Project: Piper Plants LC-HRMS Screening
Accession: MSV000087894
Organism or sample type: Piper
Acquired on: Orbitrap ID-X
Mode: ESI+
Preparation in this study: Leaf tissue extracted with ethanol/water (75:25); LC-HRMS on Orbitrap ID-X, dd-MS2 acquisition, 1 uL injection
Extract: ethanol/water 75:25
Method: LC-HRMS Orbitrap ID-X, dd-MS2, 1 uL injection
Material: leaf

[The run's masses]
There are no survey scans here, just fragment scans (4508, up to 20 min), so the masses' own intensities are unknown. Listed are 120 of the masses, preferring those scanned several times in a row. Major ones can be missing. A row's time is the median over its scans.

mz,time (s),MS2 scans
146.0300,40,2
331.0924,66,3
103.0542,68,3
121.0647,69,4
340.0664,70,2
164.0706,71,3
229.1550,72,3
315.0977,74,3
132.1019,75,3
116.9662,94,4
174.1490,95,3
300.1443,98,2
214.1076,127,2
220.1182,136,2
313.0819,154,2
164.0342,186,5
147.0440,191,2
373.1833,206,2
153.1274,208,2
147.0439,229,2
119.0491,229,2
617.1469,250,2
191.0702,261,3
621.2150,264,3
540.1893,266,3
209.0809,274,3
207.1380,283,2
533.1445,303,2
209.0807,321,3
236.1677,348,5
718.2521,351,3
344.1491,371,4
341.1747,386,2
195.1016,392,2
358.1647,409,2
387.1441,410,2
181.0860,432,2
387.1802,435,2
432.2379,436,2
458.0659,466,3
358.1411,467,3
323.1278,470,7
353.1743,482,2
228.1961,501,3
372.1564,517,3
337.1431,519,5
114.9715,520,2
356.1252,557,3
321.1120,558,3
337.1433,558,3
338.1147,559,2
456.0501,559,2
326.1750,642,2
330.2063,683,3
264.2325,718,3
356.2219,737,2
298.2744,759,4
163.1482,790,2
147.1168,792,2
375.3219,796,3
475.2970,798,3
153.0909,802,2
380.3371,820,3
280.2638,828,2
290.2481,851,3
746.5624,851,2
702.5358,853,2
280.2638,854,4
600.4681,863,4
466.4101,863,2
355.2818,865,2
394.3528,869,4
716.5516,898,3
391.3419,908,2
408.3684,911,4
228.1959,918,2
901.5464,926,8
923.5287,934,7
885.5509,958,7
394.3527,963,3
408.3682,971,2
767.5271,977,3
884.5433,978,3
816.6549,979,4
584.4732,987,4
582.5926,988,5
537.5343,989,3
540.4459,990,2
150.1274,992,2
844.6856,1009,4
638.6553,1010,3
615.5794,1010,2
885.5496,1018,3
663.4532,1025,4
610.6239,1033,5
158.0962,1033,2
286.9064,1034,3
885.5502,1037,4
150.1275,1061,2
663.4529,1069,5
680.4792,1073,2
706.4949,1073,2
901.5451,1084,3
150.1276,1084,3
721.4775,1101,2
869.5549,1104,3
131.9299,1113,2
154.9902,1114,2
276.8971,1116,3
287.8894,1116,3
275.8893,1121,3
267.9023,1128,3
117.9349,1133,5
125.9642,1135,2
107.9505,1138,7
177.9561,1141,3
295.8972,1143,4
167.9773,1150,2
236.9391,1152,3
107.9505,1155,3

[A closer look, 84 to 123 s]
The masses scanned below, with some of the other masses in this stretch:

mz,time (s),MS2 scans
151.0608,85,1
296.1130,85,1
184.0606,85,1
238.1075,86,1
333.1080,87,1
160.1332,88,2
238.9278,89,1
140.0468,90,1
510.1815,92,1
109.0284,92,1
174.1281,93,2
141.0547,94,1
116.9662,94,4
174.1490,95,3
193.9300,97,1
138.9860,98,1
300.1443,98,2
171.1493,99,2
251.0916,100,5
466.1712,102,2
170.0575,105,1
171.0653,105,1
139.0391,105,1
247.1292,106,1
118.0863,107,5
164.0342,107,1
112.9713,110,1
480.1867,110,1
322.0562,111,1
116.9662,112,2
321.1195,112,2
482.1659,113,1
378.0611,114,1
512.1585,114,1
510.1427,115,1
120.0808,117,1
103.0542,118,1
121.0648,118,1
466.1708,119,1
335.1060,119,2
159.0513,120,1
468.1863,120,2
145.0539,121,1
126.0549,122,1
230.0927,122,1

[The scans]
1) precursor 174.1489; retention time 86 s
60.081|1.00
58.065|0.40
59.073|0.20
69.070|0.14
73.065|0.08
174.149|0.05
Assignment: Ion C9H20NO2+, likely [M+H]+ of C9H19NO2; structure open.
Candidates for C9H19NO2 [M+H]+, with the chance of each:
3-methyl-2-(trimethylammonio)pentanoate, CCC(C)C(C(=O)[O-])[N+](C)(C)C 18%
[(1S)-1-carboxy-3-methylbutyl]-trimethylazanium, CC(C)CC(C(=O)[O-])[N+](C)(C)C 11%
not listed 71%
Peak assignments:
58.065 C3H8N+ (C6H12O2 lost)
60.081 C3H10N+ (C6H10O2 lost)
69.070 C5H9+ (C4H11NO2 lost)
73.065 C4H9O+ (C5H11NO lost)
174.149 C9H20NO2+ (precursor)

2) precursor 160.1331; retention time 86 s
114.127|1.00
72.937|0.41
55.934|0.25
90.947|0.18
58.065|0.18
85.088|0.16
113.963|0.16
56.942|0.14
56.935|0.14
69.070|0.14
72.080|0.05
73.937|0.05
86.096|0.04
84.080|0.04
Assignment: The ion is C8H18NO2+.
Peak assignments:
58.065 C3H8N+ (C5H10O2 lost)
69.070 C5H9+ (C3H9NO2 lost)
72.080 C4H10N+ (C4H8O2 lost)
86.096 C5H12N+ (C3H6O2 lost)
114.127 C7H16N+ (CH2O2 lost)

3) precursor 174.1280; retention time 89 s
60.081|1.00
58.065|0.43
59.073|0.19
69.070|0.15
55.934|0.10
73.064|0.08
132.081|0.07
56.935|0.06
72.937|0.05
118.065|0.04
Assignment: Ion C12H16N+, likely [M+H]+ of C12H15N; structure open.
Peak assignments:
58.065 C3H8N+ (C9H8 lost)
60.081 C3H10N+ (C9H6 lost)
69.070 C5H9+ (C7H7N lost)
118.065 C8H8N+ (C4H8 lost)
132.081 C9H10N+ (C3H6 lost)

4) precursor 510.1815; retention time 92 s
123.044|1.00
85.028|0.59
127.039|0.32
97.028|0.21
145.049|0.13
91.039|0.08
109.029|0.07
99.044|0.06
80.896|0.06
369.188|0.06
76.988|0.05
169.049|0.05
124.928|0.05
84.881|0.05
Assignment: Formula only (level 4): C20H28O14, [M+NH4]+.
Peak assignments:
85.028 C4H5O2+
91.039 C3H7O3+
97.028 C5H5O2+
99.044 C5H7O2+
109.029 C6H5O2+
123.044 C7H7O2+
127.039 C6H7O3+
145.049 C6H9O4+
169.049 C8H9O4+

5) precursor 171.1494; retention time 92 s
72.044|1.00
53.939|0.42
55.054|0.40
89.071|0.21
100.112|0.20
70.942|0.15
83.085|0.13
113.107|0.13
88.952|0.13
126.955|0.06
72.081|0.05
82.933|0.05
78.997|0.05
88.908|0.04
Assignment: Ion C9H19N2O+, likely [M+H]+ of C9H18N2O; structure open.
Candidates for C9H18N2O [M+H]+, with the chance of each:
3-Cyclohexyl-1,1-dimethylurea, CN(C)C(=O)NC1CCCCC1 32%
not listed 68%
Peak assignments:
55.054 C4H7+ (C5H12N2O lost)
72.044 C3H6NO+ (C6H13N lost)
72.081 C4H10N+ (C5H9NO lost)
83.085 C6H11+ (C3H8N2O lost)
89.071 C3H9N2O+ (C6H10 lost)
100.112 C6H14N+ (C3H5NO lost)
113.107 C6H13N2+ (C3H6O lost)

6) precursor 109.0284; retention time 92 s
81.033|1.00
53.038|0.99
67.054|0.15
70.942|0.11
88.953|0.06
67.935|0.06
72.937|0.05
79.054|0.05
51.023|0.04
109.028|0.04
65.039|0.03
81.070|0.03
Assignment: The ion is C6H5O2+.
Candidates, with the chance of each:
5-Hydroxymethyl-2-furancarboxaldehyde, O=Cc1ccc(CO)o1 as [M+H-H2O]+ 10%
1,4-benzoquinone, O=C1C=CC(=O)C=C1 as [M+H]+ 4%
not listed 86%
Peak assignments:
51.023 C4H3+ (C2H2O2 lost)
53.038 C4H5+ (C2O2 lost)
81.033 C5H5O+ (CO lost)
109.028 C6H5O2+ (precursor)

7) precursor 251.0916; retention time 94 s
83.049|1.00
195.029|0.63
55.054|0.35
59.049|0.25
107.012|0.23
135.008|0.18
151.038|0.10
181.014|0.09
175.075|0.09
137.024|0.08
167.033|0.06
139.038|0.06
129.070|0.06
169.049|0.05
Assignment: Ion C13H15O5+, likely [M+H]+ of C13H14O5; structure open.
Candidates for C13H14O5 [M+H]+, with the chance of each:
Cyclolanceaefolic acid methyl ester, COC(=O)c1cc(O)c2c(c1)C(=O)CC(C)(C)O2 17%
lanceaefolic acid methyl ester, COC(=O)c1cc(O)c(O)c(C(=O)C=C(C)C)c1 9%
COC(=O)c1cc(O)cc2c1C(=O)CC(C)(C)O2 8%
not listed 66%
Peak assignments:
55.054 C4H7+ (C9H8O5 lost)
59.049 C3H7O+ (C10H8O4 lost)
83.049 C5H7O+ (C8H8O4 lost)
129.070 C10H9+ (C3H6O5 lost)
137.024 C7H5O3+ (C6H10O2 lost)
139.038 C7H7O3+ (C6H8O2 lost)
151.038 C8H7O3+ (C5H8O2 lost)
167.033 C8H7O4+ (C5H8O lost)
169.049 C8H9O4+ (C5H6O lost)
175.075 C11H11O2+ (C2H4O3 lost)
181.014 C8H5O5+ (C5H10 lost)
195.029 C9H7O5+ (C4H8 lost)

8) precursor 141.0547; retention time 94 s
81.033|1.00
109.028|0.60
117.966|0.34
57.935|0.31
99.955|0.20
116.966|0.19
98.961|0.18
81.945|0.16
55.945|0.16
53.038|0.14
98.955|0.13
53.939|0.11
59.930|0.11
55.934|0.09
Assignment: The ion is C7H9O3+. Some main peaks are unassigned, so the spectrum may be mixed.

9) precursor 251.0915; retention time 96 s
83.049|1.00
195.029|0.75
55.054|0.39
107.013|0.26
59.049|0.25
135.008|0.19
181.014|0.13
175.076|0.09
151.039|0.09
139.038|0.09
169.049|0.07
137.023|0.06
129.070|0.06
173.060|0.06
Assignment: Ion C13H15O5+, likely [M+H]+ of C13H14O5; structure open.
Candidates for C13H14O5 [M+H]+, with the chance of each:
Cyclolanceaefolic acid methyl ester, COC(=O)c1cc(O)c2c(c1)C(=O)CC(C)(C)O2 17%
lanceaefolic acid methyl ester, COC(=O)c1cc(O)c(O)c(C(=O)C=C(C)C)c1 9%
COC(=O)c1cc(O)cc2c1C(=O)CC(C)(C)O2 8%
not listed 66%
Peak assignments:
55.054 C4H7+ (C9H8O5 lost)
59.049 C3H7O+ (C10H8O4 lost)
83.049 C5H7O+ (C8H8O4 lost)
129.070 C10H9+ (C3H6O5 lost)
137.023 C7H5O3+ (C6H10O2 lost)
139.038 C7H7O3+ (C6H8O2 lost)
151.039 C8H7O3+ (C5H8O2 lost)
169.049 C8H9O4+ (C5H6O lost)
173.060 C11H9O2+ (C2H6O3 lost)
175.076 C11H11O2+ (C2H4O3 lost)
195.029 C9H7O5+ (C4H8 lost)

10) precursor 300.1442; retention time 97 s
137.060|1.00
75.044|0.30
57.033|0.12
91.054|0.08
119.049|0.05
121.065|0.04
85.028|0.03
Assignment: The ion is C14H22NO6+.
Peak assignments:
57.033 C3H5O+
75.044 C3H7O2+
91.054 C7H7+
119.049 C8H7O+ (C6H15NO5 lost)
121.065 C8H9O+ (C6H13NO5 lost)
137.060 C8H9O2+ (C6H13NO4 lost)

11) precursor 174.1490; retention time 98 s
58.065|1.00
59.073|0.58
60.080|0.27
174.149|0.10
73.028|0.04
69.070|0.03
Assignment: Ion C9H20NO2+, likely [M+H]+ of C9H19NO2; structure open.
Candidates for C9H19NO2 [M+H]+, with the chance of each:
[(1S)-1-carboxy-3-methylbutyl]-trimethylazanium, CC(C)CC(C(=O)[O-])[N+](C)(C)C 25%
1-carboxypentyl(trimethyl)azanium, CCCCC(C(=O)[O-])[N+](C)(C)C (in silico) 3%
not listed 72%
Peak assignments:
58.065 C3H8N+ (C6H12O2 lost)
60.080 C3H10N+ (C6H10O2 lost)
174.149 C9H20NO2+ (precursor)

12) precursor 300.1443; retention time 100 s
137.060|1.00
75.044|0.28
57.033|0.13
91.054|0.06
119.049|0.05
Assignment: The ion is C14H22NO6+.
Peak assignments:
57.033 C3H5O+
75.044 C3H7O2+
91.054 C7H7+
119.049 C8H7O+ (C6H15NO5 lost)
137.060 C8H9O2+ (C6H13NO4 lost)

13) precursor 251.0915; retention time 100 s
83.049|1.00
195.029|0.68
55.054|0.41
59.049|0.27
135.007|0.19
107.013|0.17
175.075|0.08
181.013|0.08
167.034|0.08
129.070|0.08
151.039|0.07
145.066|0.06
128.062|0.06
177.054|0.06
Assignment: Ion C13H15O5+, likely [M+H]+ of C13H14O5; structure open.
Candidates for C13H14O5 [M+H]+, with the chance of each:
Cyclolanceaefolic acid methyl ester, COC(=O)c1cc(O)c2c(c1)C(=O)CC(C)(C)O2 17%
lanceaefolic acid methyl ester, COC(=O)c1cc(O)c(O)c(C(=O)C=C(C)C)c1 9%
COC(=O)c1cc(O)cc2c1C(=O)CC(C)(C)O2 8%
not listed 66%
Peak assignments:
55.054 C4H7+ (C9H8O5 lost)
59.049 C3H7O+ (C10H8O4 lost)
83.049 C5H7O+ (C8H8O4 lost)
129.070 C10H9+ (C3H6O5 lost)
145.066 C10H9O+ (C3H6O4 lost)
151.039 C8H7O3+ (C5H8O2 lost)
167.034 C8H7O4+ (C5H8O lost)
175.075 C11H11O2+ (C2H4O3 lost)
177.054 C10H9O3+ (C3H6O2 lost)
181.013 C8H5O5+ (C5H10 lost)
195.029 C9H7O5+ (C4H8 lost)

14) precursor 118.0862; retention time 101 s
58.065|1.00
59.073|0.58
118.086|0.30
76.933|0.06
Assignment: The ion is C5H12NO2+.
Peak assignments:
58.065 C3H8N+ (C2H4O2 lost)
118.086 C5H12NO2+ (precursor)

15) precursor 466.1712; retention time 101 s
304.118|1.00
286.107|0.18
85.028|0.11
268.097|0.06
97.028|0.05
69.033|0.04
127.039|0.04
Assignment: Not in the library, but it fragments like Torachrysone 8-O-Glucoside (COc1cc(OC2OC(CO)C(O)C(O)C2O)c2c(O)c(C(C)=O)c(C)cc2c1) offset by +57.0215 = +C2H3NO. That gives C22H27NO10 ([M+H]+). Treat the relationship as a lead only.
Peak assignments:
69.033 C4H5O+
85.028 C4H5O2+
97.028 C5H5O2+
127.039 C6H7O3+
286.107 C16H16NO4+ (C6H12O6 lost)
304.118 C16H18NO5+ (C6H10O5 lost)

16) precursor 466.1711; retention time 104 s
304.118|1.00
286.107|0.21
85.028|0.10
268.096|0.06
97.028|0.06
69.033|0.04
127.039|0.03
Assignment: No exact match. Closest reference: Torachrysone 8-O-Glucoside, COc1cc(OC2OC(CO)C(O)C(O)C2O)c2c(O)c(C(C)=O)c(C)cc2c1 ([M+H]+ 409.1493), shifted by +57.0215 (+C2H3NO). So [M+H]+ of C22H27NO10. Treat the relationship as a lead only.
Peak assignments:
69.033 C4H5O+
85.028 C4H5O2+
97.028 C5H5O2+
127.039 C6H7O3+
286.107 C16H16NO4+ (C6H12O6 lost)
304.118 C16H18NO5+ (C6H10O5 lost)

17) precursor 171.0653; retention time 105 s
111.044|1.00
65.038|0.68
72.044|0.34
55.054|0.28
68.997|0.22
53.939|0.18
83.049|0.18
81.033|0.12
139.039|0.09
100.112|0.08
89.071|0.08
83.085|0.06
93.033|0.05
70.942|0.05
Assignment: Ion C8H11O4+, likely [M+H]+ of C8H10O4; structure open.
Peak assignments:
55.054 C4H7+ (C4H4O4 lost)
65.038 C5H5+ (C3H6O4 lost)
68.997 C3HO2+ (C5H10O2 lost)
81.033 C5H5O+ (C3H6O3 lost)
83.049 C5H7O+ (C3H4O3 lost)
83.085 C6H11+ (C2O4 lost)
93.033 C6H5O+ (C2H6O3 lost)
111.044 C6H7O2+ (C2H4O2 lost)
139.039 C7H7O3+ (CH4O lost)

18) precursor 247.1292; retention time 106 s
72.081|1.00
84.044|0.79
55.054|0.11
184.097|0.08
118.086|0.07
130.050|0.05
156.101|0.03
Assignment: Likely gamma-glutamylvaline, CC(C)C(NC(=O)CCC(N)C(=O)O)C(=O)O (C10H18N2O5, [M+H]+). Likely class: Carboxylic acids and derivatives.
Candidates for C10H18N2O5 [M+H]+, with the chance of each:
gamma-glutamylvaline, CC(C)C(NC(=O)CCC(N)C(=O)O)C(=O)O 70%
2-amino-5-[[(1S)-1-carboxybutyl]amino]-5-oxopentanoic acid, CCCC(NC(=O)CCC(N)C(=O)O)C(=O)O 4%
not listed 26%
Peak assignments:
55.054 C4H7+ (C6H12N2O5 lost)
72.081 C4H10N+ valine immonium
84.044 C4H6NO+ (C6H13NO4 lost)
118.086 C5H12NO2+ (*NC(C(=O)O)C(C)C)
130.050 C5H8NO3+ (*C(=O)CCC(N)C(=O)O)
184.097 C9H14NO3+ (CH5NO2 lost)

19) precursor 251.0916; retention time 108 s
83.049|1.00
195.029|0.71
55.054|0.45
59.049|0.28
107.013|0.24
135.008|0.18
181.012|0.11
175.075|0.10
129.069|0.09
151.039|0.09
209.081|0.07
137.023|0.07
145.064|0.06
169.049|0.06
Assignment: Ion C13H15O5+, likely [M+H]+ of C13H14O5; structure open.
Candidates for C13H14O5 [M+H]+, with the chance of each:
Cyclolanceaefolic acid methyl ester, COC(=O)c1cc(O)c2c(c1)C(=O)CC(C)(C)O2 17%
lanceaefolic acid methyl ester, COC(=O)c1cc(O)c(O)c(C(=O)C=C(C)C)c1 9%
COC(=O)c1cc(O)cc2c1C(=O)CC(C)(C)O2 8%
not listed 66%
Peak assignments:
55.054 C4H7+ (C9H8O5 lost)
59.049 C3H7O+ (C10H8O4 lost)
83.049 C5H7O+ (C8H8O4 lost)
129.069 C10H9+ (C3H6O5 lost)
137.023 C7H5O3+ (C6H10O2 lost)
145.064 C10H9O+ (C3H6O4 lost)
151.039 C8H7O3+ (C5H8O2 lost)
169.049 C8H9O4+ (C5H6O lost)
175.075 C11H11O2+ (C2H4O3 lost)
181.012 C8H5O5+ (C5H10 lost)
195.029 C9H7O5+ (C4H8 lost)
209.081 C11H13O4+ (C2H2O lost)

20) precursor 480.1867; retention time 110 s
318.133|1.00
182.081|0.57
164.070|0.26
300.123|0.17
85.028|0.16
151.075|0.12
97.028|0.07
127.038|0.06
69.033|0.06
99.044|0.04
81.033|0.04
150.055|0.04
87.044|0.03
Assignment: The ion is C23H30NO10+.
Peak assignments:
69.033 C4H5O+
85.028 C4H5O2+
97.028 C5H5O2+
99.044 C5H7O2+
127.038 C6H7O3+
151.075 C9H11O2+
164.070 C9H10NO2+
182.081 C9H12NO3+
300.123 C17H18NO4+ (C6H12O6 lost)
318.133 C17H20NO5+ (C6H10O5 lost)

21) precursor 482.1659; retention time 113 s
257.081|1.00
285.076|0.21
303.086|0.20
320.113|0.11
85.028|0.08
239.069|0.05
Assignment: The ion is C22H28NO11+.
Peak assignments:
85.028 C4H5O2+
239.069 C15H11O3+
257.081 C15H13O4+
285.076 C16H13O5+ (C6H15NO6 lost)
303.086 C16H15O6+ (C6H13NO5 lost)
320.113 C16H18NO6+ (C6H10O5 lost)

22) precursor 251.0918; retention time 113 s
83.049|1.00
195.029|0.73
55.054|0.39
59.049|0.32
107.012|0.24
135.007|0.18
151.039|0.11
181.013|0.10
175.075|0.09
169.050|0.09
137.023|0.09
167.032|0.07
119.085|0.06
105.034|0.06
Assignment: Ion C13H15O5+, likely [M+H]+ of C13H14O5; structure open.
Candidates for C13H14O5 [M+H]+, with the chance of each:
Cyclolanceaefolic acid methyl ester, COC(=O)c1cc(O)c2c(c1)C(=O)CC(C)(C)O2 17%
lanceaefolic acid methyl ester, COC(=O)c1cc(O)c(O)c(C(=O)C=C(C)C)c1 9%
COC(=O)c1cc(O)cc2c1C(=O)CC(C)(C)O2 8%
not listed 66%
Peak assignments:
55.054 C4H7+ (C9H8O5 lost)
59.049 C3H7O+ (C10H8O4 lost)
83.049 C5H7O+ (C8H8O4 lost)
105.034 C7H5O+ (C6H10O4 lost)
119.085 C9H11+ (C4H4O5 lost)
137.023 C7H5O3+ (C6H10O2 lost)
151.039 C8H7O3+ (C5H8O2 lost)
169.050 C8H9O4+ (C5H6O lost)
175.075 C11H11O2+ (C2H4O3 lost)
181.013 C8H5O5+ (C5H10 lost)
195.029 C9H7O5+ (C4H8 lost)

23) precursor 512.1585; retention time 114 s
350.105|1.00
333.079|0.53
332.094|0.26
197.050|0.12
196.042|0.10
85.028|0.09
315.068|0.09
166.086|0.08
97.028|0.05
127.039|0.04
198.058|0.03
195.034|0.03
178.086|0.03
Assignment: Losses from the precursor: C6H10O5 to 350.105, C6H12O6 to 332.094. Low-mass fragments fit 85.028 C4H5O2+. Tentative formulas, best first: C23H30NO10S+, score 0.37.

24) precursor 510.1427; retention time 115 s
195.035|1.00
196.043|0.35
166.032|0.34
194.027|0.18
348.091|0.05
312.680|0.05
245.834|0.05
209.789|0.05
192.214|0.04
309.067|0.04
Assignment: Tentative formulas, best first: C23H28NO10S+, score 0.80. If C23H28NO10S+: fragment formulas: 196.043 C9H10NO2S+, 194.027 C9H8NO2S+, 166.032 C8H8NOS+.

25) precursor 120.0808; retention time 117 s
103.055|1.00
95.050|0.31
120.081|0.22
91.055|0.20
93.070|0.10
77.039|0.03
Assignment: The ion is C8H10N+.
Peak assignments:
91.055 C7H7+ (CH3N lost)
93.070 C7H9+ (HCN lost)
103.055 C8H7+ (NH3 lost)
120.081 C8H10N+ (precursor)

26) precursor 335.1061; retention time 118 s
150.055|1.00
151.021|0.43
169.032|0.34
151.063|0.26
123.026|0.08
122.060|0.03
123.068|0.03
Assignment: Ion formula probably C16H19N2O4S+.
Peak assignments:
123.026 C7H7S+
150.055 C8H8NO2+ (C8H11NO2S lost)
151.021 C8H7OS+ (C8H12N2O3 lost)
151.063 C8H9NO2+•
169.032 C8H9O2S+ (C8H10N2O2 lost)

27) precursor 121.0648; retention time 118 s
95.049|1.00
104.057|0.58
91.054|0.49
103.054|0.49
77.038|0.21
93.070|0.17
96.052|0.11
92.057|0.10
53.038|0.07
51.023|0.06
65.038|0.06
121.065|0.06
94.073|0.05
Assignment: The ion is C8H9O+.
Peak assignments:
51.023 C4H3+ (C4H6O lost)
53.038 C4H5+ (C4H4O lost)
65.038 C5H5+ (C3H4O lost)
77.038 C6H5+ (C2H4O lost)
91.054 C7H7+ (CH2O lost)
93.070 C7H9+ (CO lost)
95.049 C6H7O+ (C2H2 lost)
103.054 C8H7+ (H2O lost)
121.065 C8H9O+ (precursor)

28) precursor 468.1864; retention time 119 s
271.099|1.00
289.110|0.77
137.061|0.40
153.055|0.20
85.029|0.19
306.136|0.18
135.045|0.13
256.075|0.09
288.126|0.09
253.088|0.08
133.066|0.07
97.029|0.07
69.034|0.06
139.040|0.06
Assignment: Ion formula probably C22H30NO10+.
Peak assignments:
69.034 C4H5O+
85.029 C4H5O2+
97.029 C5H5O2+
256.075 C18H10NO+
271.099 C19H13NO+•
289.110 C19H15NO2+•

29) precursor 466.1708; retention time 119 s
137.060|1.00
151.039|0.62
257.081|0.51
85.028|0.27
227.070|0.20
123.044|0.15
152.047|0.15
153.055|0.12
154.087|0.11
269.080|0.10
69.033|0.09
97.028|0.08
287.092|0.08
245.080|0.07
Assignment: Ion formula probably C22H28NO10+.
Peak assignments:
69.033 C4H5O+
85.028 C4H5O2+
97.028 C5H5O2+
123.044 C7H7O2+
137.060 C8H9O2+
151.039 C8H7O3+
152.047 C8H8O3+•
153.055 C8H9O3+
154.087 C8H12NO2+
227.070 C14H11O3+
245.080 C14H13O4+
257.081 C15H13O4+
269.080 C16H13O4+ (C6H15NO6 lost)
287.092 C16H15O5+ (C6H13NO5 lost)

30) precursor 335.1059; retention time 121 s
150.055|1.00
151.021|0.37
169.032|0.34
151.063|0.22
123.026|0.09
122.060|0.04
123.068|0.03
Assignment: Ion formula probably C16H19N2O4S+.
Peak assignments:
123.026 C7H7S+
150.055 C8H8NO2+ (C8H11NO2S lost)
151.021 C8H7OS+ (C8H12N2O3 lost)
151.063 C8H9NO2+•
169.032 C8H9O2S+ (C8H10N2O2 lost)

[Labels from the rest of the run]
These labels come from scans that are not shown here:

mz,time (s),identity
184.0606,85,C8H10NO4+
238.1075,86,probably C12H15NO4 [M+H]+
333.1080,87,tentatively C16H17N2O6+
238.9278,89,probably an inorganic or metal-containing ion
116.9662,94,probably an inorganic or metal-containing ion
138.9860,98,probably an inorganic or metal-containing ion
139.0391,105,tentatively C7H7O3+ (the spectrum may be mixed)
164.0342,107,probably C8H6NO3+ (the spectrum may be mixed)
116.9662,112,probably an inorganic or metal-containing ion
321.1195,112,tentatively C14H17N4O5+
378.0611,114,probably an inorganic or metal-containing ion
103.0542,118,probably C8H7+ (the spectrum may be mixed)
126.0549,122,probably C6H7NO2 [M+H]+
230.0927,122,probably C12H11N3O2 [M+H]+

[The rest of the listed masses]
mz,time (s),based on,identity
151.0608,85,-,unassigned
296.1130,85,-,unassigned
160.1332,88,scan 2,C8H18NO2+
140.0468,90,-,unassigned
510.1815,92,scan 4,probably C20H28O14 [M+NH4]+
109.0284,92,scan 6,C6H5O2+
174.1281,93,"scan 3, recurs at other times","probably C12H15N [M+H]+ (perhaps background, or a peak's tail)"
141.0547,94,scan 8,probably C7H9O3+ (the spectrum may be mixed)
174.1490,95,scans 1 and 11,probably C9H19NO2 [M+H]+
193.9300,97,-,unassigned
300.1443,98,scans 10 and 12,C14H22NO6+
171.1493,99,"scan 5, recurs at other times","probably C9H18N2O [M+H]+ (perhaps background, or a peak's tail)"
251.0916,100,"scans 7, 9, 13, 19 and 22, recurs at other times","probably C13H14O5 [M+H]+ (perhaps background, or a peak's tail)"
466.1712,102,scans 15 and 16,probably C22H27NO10 [M+H]+
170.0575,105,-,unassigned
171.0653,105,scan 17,probably C8H10O4 [M+H]+
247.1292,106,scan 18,"likely gamma-glutamylvaline, C10H18N2O5 [M+H]+"
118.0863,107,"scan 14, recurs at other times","C5H12NO2+ (perhaps background, or a peak's tail)"
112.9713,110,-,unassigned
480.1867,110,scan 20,C23H30NO10+
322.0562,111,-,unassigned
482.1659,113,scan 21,C22H28NO11+
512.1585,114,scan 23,unassigned
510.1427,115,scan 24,unassigned
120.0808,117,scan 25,C8H10N+
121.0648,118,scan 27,C8H9O+
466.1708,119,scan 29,tentatively C22H28NO10+
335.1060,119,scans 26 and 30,tentatively C16H19N2O4S+
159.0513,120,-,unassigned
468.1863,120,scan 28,tentatively C22H30NO10+
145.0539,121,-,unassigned